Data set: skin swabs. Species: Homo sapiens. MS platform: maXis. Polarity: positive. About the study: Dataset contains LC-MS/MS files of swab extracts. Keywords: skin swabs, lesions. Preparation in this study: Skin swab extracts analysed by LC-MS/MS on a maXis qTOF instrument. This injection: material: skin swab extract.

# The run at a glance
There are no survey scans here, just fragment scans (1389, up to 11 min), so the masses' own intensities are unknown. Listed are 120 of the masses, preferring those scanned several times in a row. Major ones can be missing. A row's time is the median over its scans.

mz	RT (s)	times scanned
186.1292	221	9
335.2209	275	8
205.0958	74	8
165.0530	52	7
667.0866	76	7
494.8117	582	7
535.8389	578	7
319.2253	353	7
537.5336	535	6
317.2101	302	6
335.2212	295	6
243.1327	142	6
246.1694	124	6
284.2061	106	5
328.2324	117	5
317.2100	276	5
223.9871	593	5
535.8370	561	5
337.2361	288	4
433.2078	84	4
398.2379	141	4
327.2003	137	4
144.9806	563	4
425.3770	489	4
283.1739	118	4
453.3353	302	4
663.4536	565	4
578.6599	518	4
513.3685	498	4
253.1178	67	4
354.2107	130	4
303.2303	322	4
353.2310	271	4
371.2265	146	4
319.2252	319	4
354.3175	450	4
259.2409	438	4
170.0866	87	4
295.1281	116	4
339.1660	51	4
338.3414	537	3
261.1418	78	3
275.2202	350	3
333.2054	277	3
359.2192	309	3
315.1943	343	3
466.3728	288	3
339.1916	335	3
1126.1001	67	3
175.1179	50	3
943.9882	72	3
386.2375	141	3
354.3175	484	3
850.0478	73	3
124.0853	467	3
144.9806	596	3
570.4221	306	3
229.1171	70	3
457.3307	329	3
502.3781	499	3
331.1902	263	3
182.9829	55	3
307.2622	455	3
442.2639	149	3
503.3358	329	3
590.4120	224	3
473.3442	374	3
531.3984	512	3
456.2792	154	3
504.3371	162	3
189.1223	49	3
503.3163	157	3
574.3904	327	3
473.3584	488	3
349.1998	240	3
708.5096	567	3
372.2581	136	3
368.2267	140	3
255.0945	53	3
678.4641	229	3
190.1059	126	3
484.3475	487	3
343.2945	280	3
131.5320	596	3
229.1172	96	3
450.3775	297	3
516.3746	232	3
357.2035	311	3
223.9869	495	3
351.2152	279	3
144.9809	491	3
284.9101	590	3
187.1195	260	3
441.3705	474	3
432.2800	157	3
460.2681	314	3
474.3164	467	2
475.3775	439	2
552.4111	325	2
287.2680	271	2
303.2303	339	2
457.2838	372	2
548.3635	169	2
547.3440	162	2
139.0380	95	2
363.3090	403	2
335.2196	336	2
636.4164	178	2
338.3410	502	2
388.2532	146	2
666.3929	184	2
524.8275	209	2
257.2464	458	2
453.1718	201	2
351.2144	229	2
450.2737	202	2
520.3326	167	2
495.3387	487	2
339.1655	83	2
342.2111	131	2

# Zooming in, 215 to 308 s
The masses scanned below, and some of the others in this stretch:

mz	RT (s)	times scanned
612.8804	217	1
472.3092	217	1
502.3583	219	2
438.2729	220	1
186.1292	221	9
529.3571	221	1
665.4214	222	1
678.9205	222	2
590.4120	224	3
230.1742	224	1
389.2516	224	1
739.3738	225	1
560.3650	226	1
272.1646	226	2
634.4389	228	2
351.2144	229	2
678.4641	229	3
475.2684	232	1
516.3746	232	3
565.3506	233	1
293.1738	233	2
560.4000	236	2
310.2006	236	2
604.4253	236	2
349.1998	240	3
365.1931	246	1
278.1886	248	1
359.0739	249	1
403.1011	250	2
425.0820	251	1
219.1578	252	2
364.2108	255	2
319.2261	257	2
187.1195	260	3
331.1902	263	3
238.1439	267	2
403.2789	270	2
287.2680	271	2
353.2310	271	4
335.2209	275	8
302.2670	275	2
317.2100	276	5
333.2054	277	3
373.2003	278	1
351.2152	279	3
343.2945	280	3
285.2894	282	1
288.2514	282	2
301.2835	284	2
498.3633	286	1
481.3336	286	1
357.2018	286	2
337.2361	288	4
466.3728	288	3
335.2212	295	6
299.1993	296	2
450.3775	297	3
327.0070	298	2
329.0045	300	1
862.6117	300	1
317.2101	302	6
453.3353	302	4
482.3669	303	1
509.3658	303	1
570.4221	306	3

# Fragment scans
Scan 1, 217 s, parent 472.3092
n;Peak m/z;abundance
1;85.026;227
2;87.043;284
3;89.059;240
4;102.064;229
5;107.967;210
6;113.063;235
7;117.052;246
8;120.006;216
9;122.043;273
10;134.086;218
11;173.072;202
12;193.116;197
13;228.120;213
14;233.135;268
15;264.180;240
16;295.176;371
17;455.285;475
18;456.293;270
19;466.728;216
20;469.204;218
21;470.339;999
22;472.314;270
Precursor loses NH3 to 455.285. Low-mass fragments fit 102.064 C3H8N3O+, 89.059 C4H9O2+, 87.043 C4H7O2+. No formula scored well. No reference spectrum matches.

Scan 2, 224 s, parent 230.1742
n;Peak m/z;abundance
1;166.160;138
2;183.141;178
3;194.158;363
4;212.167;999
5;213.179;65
Best ion formula, uncertain: C12H24NO3+. (p = 0.73).
Possible structures for C12H23NO3 [M+H]+ (probability):
- 7-butyl-1,2,3,5,6,7,8,8a-octahydroindolizine-1,2,8-triol, CCCCC1CCN2CC(O)C(O)C2C1O: 0.11
- not listed: 0.89
Peak formulas, by exact mass:
- 166.160 C11H20N+ loss of CH2O2 + H2O
- 212.167 C12H22NO2+ loss of H2O

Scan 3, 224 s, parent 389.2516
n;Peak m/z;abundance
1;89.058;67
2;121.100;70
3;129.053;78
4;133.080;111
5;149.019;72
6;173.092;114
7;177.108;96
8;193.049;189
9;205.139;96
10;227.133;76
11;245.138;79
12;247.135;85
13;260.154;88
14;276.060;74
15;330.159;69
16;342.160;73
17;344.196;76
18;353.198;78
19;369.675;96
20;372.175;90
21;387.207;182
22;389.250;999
Precursor loses C2H7N to 344.196. Low-mass fragments fit 89.058 C4H9O2+. No formula scored well. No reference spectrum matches.

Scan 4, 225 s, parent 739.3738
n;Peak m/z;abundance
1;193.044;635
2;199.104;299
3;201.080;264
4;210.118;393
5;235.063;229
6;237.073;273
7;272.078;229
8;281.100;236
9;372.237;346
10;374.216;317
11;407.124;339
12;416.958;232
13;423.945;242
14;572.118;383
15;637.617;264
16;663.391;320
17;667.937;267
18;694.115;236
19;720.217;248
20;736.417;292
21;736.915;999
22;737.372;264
Best ion formula, uncertain: C34H59O17+. This ion alone may not settle the call. Some main peaks are unassigned, so the spectrum may be mixed.

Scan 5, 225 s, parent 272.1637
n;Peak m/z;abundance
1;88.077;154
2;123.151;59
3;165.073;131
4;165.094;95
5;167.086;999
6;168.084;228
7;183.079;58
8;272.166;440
Diphenhydramine-N-oxide, C[N+](C)([O-])CCOC(c1ccccc1)c1ccccc1; C17H21NO2, [M+H]+. No standard was run. (p = 0.91).
Possible structures for C17H21NO2 [M+H]+ (probability):
- Diphenhydramine-N-oxide, C[N+](C)([O-])CCOC(c1ccccc1)c1ccccc1: 0.91
- not listed: 0.09
Peak formulas, by exact mass:
- 88.077 C4H10NO+
- 167.086 C13H11+
- 183.079 C13H11O+ loss of C4H11NO
- 272.166 precursor

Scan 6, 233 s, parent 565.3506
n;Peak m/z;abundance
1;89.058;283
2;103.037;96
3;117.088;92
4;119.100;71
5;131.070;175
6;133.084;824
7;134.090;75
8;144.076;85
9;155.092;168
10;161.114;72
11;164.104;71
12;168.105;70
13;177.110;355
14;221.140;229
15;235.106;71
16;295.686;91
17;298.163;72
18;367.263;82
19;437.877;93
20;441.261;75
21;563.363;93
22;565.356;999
Low-mass fragments fit 103.037 C4H7O3+, 89.058 C4H9O2+. No formula scored well. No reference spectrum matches.

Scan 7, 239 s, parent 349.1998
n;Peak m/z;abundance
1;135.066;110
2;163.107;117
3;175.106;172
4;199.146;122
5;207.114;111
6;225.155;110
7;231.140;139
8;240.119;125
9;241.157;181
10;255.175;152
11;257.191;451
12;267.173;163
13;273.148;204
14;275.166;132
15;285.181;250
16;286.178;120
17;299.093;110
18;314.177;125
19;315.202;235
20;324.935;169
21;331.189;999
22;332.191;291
Ion formula C20H29O5+; adduct and structure open. (p = 0.91).
Peak formulas, by exact mass:
- 135.066 C5H11O4+
- 199.146 C15H19+
- 231.140 C15H19O2+
- 241.157 C17H21O+
- 255.175 C18H23O+ loss of C2H6O4
- 257.191 C18H25O+ loss of C2H4O4
- 267.173 C19H23O+
- 273.148 C17H21O3+ loss of C3H8O2
- 275.166 C17H23O3+ loss of C3H6O2
- 331.189 C20H27O4+ loss of H2O

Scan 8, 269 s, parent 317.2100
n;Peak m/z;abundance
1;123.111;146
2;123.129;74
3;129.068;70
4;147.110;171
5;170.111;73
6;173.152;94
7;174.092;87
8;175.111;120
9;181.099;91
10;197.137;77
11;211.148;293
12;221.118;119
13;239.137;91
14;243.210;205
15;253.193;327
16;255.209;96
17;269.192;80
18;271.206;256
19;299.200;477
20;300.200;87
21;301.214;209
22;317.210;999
Ion formula C20H29O3+; adduct and structure open. (p = 0.98).
Peak formulas, by exact mass:
- 129.068 C10H9+
- 173.152 C10H21O2+
- 175.111 C12H15O+
- 211.148 C16H19+
- 221.118 C13H17O3+ loss of C7H12
- 243.210 C18H27+ loss of C2H2O3
- 253.193 C19H25+ loss of CH2O2 + H2O
- 255.209 C19H27+ loss of CH2O3
- 269.192 C19H25O+ loss of CH4O2
- 271.206 C19H27O+ loss of CH2O2
- 299.200 C20H27O2+ loss of H2O
- 317.210 precursor

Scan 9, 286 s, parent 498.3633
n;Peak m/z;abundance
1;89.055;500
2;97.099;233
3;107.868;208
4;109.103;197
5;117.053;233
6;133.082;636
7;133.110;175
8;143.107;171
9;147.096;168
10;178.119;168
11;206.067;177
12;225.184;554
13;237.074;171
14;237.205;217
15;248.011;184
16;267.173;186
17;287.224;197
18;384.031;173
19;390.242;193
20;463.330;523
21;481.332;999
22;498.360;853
Precursor loses H2O + NH3 to 463.330. Low-mass fragments fit 117.053 C5H9O3+, 109.103 C8H13+, 97.099 C7H13+. No formula scored well. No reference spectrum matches.

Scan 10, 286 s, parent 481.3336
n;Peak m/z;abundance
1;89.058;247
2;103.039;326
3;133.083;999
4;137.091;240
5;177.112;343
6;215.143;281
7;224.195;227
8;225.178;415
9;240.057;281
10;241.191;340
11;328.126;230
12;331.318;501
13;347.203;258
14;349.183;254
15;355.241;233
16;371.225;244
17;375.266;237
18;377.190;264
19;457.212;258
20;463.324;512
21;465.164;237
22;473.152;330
Precursor loses H2O to 463.324. Low-mass fragments fit 89.058 C4H9O2+. No formula scored well. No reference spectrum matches.

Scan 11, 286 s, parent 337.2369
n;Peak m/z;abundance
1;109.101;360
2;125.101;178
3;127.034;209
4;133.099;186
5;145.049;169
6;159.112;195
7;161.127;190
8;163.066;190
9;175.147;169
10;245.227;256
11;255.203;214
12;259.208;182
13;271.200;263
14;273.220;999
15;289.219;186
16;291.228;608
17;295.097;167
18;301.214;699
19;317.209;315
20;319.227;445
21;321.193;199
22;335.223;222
Ion formula C20H33O4+; adduct and structure open. (p = 1.00).
Peak formulas, by exact mass:
- 109.101 C8H13+
- 133.099 C10H13+
- 145.049 C6H9O4+
- 175.147 C13H19+
- 245.227 C18H29+ loss of C2H4O4
- 259.208 C18H27O+ loss of C2H6O3
- 273.220 C19H29O+ loss of CH2O2 + H2O
- 289.219 C19H29O2+ loss of CH4O2
- 291.228 C19H31O2+ loss of CH2O2
- 301.214 C20H29O2+ loss of 2 H2O
- 319.227 C20H31O3+ loss of H2O

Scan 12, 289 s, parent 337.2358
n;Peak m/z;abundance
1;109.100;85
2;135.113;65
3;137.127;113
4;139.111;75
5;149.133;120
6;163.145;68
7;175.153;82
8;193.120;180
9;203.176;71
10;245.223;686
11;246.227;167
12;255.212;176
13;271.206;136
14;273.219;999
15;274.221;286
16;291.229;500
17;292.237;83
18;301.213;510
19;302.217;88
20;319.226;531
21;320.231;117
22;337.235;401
C20H33O4+; most likely C20H32O4 as [M+H]+. No structure assigned. (p = 0.97).
Peak formulas, by exact mass:
- 109.100 C8H13+
- 139.111 C9H15O+
- 149.133 C11H17+
- 193.120 C12H17O2+
- 245.223 C18H29+ loss of C2H4O4
- 255.212 C19H27+
- 271.206 C19H27O+
- 273.219 C19H29O+ loss of CH2O2 + H2O
- 291.229 C19H31O2+ loss of CH2O2
- 301.213 C20H29O2+ loss of 2 H2O
- 319.226 C20H31O3+ loss of H2O
- 337.235 precursor

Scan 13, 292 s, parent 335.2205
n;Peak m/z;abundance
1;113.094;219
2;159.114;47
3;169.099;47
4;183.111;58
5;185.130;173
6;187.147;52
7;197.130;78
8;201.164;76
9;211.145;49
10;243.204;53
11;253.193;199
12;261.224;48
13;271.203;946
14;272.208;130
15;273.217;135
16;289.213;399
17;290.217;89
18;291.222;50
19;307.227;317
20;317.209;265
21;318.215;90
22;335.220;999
C20H31O4+; most likely C20H30O4 as [M+H]+. No structure assigned. (p = 0.76).
Possible structures for C20H30O4 [M+H]+ (probability):
- CC(C)C12CCC3(CCC4C(C)(C(=O)O)CCCC4(C)C3=O)C1O2: 0.06
- CC(C)C(=O)CCC1C(C=O)=CCC2C(C)(C(=O)O)CCCC12C: 0.04
- not listed: 0.90
Peak formulas, by exact mass:
- 113.094 C7H13O+
- 185.130 C14H17+
- 187.147 C14H19+
- 201.164 C15H21+
- 253.193 C19H25+
- 271.203 C19H27O+ loss of CH2O2 + H2O
- 289.213 C19H29O2+ loss of CH2O2
- 307.227 C19H31O3+ loss of CO
- 317.209 C20H29O3+ loss of H2O
- 335.220 precursor

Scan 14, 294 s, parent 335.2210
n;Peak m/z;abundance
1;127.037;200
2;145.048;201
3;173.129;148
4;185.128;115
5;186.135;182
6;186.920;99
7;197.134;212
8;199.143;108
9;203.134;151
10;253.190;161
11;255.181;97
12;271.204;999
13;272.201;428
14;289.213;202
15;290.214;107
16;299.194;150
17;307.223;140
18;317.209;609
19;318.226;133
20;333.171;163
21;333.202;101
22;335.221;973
C20H31O4+; most likely C20H30O4 as [M+H]+. No structure assigned. (p = 0.81).
Peak formulas, by exact mass:
- 127.037 C6H7O3+
- 145.048 C6H9O4+
- 271.204 C19H27O+ loss of CH2O2 + H2O
- 289.213 C19H29O2+ loss of CH2O2
- 307.223 C19H31O3+ loss of CO
- 317.209 C20H29O3+ loss of H2O
- 335.221 precursor

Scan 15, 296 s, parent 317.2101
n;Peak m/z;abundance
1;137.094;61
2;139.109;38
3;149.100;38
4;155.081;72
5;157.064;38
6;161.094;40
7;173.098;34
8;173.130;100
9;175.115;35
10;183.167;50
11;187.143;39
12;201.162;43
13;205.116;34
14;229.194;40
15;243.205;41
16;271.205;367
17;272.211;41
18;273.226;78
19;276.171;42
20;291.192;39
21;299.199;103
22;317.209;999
C20H29O3+; most likely C20H28O3 as [M+H]+. No structure assigned. (p = 0.82).
Peak formulas, by exact mass:
- 137.094 C9H13O+
- 157.064 C11H9O+
- 201.162 C15H21+
- 229.194 C17H25+ loss of C3H4O3
- 271.205 C19H27O+ loss of CH2O2
- 291.192 C18H27O3+ loss of C2H2
- 299.199 C20H27O2+ loss of H2O
- 317.209 precursor

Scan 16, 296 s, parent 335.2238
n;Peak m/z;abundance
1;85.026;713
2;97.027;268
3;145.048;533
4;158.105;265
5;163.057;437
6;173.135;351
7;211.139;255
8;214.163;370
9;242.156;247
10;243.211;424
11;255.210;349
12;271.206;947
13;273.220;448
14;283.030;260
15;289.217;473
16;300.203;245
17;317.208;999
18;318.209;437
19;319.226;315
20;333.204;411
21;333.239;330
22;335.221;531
C20H31O4+; most likely C20H30O4 as [M+H]+. No structure assigned.

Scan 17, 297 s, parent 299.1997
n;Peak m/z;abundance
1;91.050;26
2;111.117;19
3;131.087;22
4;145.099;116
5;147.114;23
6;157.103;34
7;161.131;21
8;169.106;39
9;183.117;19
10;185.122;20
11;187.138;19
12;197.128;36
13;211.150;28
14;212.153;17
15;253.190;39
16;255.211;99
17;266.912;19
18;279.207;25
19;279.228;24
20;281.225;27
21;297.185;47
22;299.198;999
Best ion formula, uncertain: C20H27O2+.

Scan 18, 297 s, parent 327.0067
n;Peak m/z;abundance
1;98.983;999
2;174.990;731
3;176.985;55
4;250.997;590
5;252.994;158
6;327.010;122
Best ion formula, uncertain: C9H19Cl3O4P+. (p = 0.80).
Possible structures for C9H18Cl3O4P [M+H]+ (probability):
- Tris(2-chloropropyl) phosphate, CC(Cl)COP(=O)(OCC(C)Cl)OCC(C)Cl: 0.38
- Tris(1-chloro-2-propyl)phosphate, CC(CCl)OP(=O)(OC(C)CCl)OC(C)CCl: 0.17
- bis(1-chloropropan-2-yl) 2-chloropropyl phosphate, CC(Cl)COP(=O)(OC(C)CCl)OC(C)CCl: 0.06
- 1-chloropropan-2-yl bis(2-chloropropyl) phosphate, CC(Cl)COP(=O)(OCC(C)Cl)OC(C)CCl: 0.04
- Tris(3-chloropropyl) phosphate, O=P(OCCCCl)(OCCCCl)OCCCCl: 0.04
- not listed: 0.31

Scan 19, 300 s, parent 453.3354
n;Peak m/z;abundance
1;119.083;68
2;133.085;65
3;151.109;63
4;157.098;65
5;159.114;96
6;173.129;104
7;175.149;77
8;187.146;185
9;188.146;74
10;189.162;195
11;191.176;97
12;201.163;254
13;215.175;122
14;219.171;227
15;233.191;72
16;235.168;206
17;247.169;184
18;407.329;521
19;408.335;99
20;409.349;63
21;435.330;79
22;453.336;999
Ion formula C30H45O3+; adduct and structure open. A better scan would help confirm this. (p = 0.96).
Possible structures (probability):
- C=C(C)C1CCC2(C(=O)O)CCC3(C)C(CCC4C5(C)CCC(=O)C(C)(C)C5C(O)CC43C)C12 as [M+H-H2O]+: 0.06
- 3-Oxo-12,18-ursadien-28-oic acid, CC1=C2C3=CCC4C5(C)CCC(=O)C(C)(C)C5CCC4(C)C3(C)CCC2(C(=O)O)CCC1C as [M+H]+: 0.05
- Sculponeatic acid, CC1(C)C=C(CO)C2(C)C1CCC1(C)C2CC=C2C3C(O)C(C)(C)CCC3(C(=O)O)CCC21C as [M+H-H2O]+: 0.04
- CC1(C)CCC2(C(=O)O)CCC3(C)C(=C2C1)C=CC1C2(C)CCC(=O)C(C)(C)C2CCC13C as [M+H]+: 0.03
- not listed: 0.82
Peak formulas, by exact mass:
- 175.149 C13H19+
- 187.146 C14H19+
- 189.162 C14H21+
- 201.163 C15H21+
- 233.191 C16H25O+
- 235.168 C15H23O2+
- 247.169 C16H23O2+
- 407.329 C29H43O+ loss of CH2O2
- 409.349 C29H45O+ loss of CO2
- 435.330 C30H43O2+ loss of H2O
- 453.336 precursor

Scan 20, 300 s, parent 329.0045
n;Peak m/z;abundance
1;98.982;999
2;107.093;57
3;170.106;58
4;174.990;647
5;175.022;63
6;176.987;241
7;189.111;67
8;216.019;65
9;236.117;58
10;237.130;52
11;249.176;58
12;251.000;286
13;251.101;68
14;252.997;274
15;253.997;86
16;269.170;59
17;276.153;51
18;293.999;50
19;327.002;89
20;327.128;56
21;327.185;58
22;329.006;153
Best ion formula, uncertain: C9H19Cl3O4P+. The selected precursor is its M+2 isotope peak. (p = 0.50)

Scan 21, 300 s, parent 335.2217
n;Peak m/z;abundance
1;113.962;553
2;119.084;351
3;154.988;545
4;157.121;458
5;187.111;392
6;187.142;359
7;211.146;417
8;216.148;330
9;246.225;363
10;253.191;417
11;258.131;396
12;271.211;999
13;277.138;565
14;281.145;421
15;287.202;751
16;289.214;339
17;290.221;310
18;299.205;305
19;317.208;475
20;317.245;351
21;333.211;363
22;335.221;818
C20H31O4+; most likely C20H30O4 as [M+H]+. No structure assigned. Some main peaks are unassigned, so the spectrum may be mixed.

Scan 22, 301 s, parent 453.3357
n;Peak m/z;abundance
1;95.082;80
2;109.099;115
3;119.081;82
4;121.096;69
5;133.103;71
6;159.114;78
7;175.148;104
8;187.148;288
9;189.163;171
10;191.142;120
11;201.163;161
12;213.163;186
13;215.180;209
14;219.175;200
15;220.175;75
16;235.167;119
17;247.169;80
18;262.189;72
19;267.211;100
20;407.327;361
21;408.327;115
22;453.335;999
Ion formula C30H45O3+; adduct and structure open. (p = 1.00).
Peak formulas, by exact mass:
- 133.103 C10H13+
- 175.148 C13H19+
- 187.148 C14H19+
- 189.163 C14H21+
- 191.142 C13H19O+
- 201.163 C15H21+
- 213.163 C16H21+
- 215.180 C16H23+
- 219.175 C15H23O+
- 235.167 C15H23O2+
- 247.169 C16H23O2+
- 267.211 C20H27+
- 407.327 C29H43O+ loss of CH2O2
- 453.335 precursor

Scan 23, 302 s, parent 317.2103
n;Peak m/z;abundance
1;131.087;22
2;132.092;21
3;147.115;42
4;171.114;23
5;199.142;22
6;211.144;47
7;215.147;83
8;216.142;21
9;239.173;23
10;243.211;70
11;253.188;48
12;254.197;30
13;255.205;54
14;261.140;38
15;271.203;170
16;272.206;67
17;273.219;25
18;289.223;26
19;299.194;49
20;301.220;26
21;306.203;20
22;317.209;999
C20H29O3+; most likely C20H28O3 as [M+H]+. No structure assigned.

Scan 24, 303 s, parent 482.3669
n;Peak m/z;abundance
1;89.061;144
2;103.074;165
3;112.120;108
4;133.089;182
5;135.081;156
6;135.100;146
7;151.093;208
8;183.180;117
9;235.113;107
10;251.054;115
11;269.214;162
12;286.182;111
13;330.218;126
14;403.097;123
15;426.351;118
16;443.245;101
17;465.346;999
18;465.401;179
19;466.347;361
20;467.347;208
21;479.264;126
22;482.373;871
Low-mass fragments fit 135.100 C6H15O3+, 89.061 C4H9O2+. No formula scored well. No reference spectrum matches.

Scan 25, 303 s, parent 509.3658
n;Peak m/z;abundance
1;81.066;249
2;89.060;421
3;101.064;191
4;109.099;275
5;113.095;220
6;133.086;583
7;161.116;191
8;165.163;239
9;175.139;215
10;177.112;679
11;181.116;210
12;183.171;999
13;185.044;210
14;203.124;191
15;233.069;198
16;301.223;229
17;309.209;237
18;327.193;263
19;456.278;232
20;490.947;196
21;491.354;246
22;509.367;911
Precursor loses H2O to 491.354. Low-mass fragments fit 89.060 C4H9O2+. No formula scored well. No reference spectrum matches.

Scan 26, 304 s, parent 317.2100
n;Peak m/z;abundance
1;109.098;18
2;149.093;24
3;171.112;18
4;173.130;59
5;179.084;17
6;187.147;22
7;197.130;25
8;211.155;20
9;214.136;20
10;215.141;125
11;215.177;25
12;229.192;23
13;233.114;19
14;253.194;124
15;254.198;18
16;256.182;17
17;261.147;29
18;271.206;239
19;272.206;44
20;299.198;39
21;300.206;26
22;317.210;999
Ion formula C20H29O3+; adduct and structure open. (p = 0.99). Likely class: Prenol lipids.
Peak formulas, by exact mass:
- 187.147 C14H19+
- 197.130 C15H17+
- 215.141 C15H19O+
- 215.177 C16H23+
- 233.114 C14H17O3+ loss of C6H12
- 253.194 C19H25+ loss of CH2O2 + H2O
- 261.147 C16H21O3+ loss of C4H8
- 271.206 C19H27O+ loss of CH2O2
- 299.198 C20H27O2+ loss of H2O
- 317.210 precursor

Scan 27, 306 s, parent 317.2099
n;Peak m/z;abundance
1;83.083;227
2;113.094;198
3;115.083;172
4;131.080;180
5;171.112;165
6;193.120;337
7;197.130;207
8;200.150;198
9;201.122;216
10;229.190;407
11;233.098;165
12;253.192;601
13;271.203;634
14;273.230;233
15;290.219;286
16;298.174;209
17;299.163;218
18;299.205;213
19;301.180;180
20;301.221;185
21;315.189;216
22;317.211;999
Ion formula C20H29O3+; adduct and structure open. A better scan would help confirm this. Some main peaks are unassigned, so the spectrum may be mixed.

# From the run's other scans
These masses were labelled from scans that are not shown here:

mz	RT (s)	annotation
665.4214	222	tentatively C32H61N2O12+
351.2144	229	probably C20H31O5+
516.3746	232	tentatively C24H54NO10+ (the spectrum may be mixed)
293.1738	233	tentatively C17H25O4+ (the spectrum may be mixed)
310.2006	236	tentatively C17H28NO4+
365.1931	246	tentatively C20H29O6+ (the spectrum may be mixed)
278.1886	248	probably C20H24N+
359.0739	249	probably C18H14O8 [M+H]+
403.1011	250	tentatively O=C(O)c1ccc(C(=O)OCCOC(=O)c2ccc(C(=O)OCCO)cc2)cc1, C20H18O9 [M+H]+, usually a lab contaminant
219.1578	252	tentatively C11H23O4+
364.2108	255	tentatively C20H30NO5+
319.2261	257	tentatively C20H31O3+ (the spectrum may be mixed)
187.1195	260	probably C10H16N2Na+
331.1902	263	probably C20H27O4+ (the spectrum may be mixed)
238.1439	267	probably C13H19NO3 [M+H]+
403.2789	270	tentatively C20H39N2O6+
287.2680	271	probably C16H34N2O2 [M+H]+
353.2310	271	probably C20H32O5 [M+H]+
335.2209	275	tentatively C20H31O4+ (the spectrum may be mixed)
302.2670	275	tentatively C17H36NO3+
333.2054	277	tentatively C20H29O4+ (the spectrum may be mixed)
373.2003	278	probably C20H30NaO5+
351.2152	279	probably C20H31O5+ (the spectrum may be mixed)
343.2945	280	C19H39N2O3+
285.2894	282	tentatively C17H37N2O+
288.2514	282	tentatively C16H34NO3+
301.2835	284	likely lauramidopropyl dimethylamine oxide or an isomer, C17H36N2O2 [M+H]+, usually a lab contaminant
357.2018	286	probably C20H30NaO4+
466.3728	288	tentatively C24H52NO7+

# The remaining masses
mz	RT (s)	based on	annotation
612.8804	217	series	probably an ethoxylated polymer, one of a series with steps of C2H4O
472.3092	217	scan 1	unassigned
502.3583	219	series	probably an ethoxylated polymer, one of a series with steps of C2H4O
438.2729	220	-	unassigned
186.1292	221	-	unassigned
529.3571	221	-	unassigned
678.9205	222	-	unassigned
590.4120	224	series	probably an ethoxylated polymer, one of a series with steps of C2H4O
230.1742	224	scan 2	tentatively C12H24NO3+
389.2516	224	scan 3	unassigned
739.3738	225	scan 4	tentatively C34H59O17+ (the spectrum may be mixed)
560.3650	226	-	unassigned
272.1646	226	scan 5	Diphenhydramine-N-oxide, C17H21NO2 [M+H]+
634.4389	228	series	probably an ethoxylated polymer, one of a series with steps of C2H4O
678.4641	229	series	probably an ethoxylated polymer, one of a series with steps of C2H4O
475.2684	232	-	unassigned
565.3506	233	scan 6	unassigned
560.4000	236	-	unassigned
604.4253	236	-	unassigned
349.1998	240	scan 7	C20H29O5+
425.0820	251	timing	probably [M+Na]+ of the molecule that gives 403.1011 (C20H18O9), usually a lab contaminant
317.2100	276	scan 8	C20H29O3+
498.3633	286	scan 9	unassigned
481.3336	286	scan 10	unassigned
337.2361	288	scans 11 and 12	probably C20H32O4 [M+H]+
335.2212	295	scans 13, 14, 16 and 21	probably C20H30O4 [M+H]+
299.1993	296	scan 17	tentatively C20H27O2+
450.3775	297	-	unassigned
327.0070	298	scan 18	tentatively C9H19Cl3O4P+
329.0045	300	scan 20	perhaps an isotope peak of C9H19Cl3O4P+
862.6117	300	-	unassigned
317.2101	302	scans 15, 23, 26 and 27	probably C20H28O3 [M+H]+
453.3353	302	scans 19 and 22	probably C30H45O3+
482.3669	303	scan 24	unassigned
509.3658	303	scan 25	unassigned
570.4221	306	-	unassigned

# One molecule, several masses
- At 250 s, 2 masses probably come from one molecule, tentatively O=C(O)c1ccc(C(=O)OCCOC(=O)c2ccc(C(=O)OCCO)cc2)cc1 (C20H18O9), usually a lab contaminant: 403.1011 [M+H]+ and 425.0820 [M+Na]+.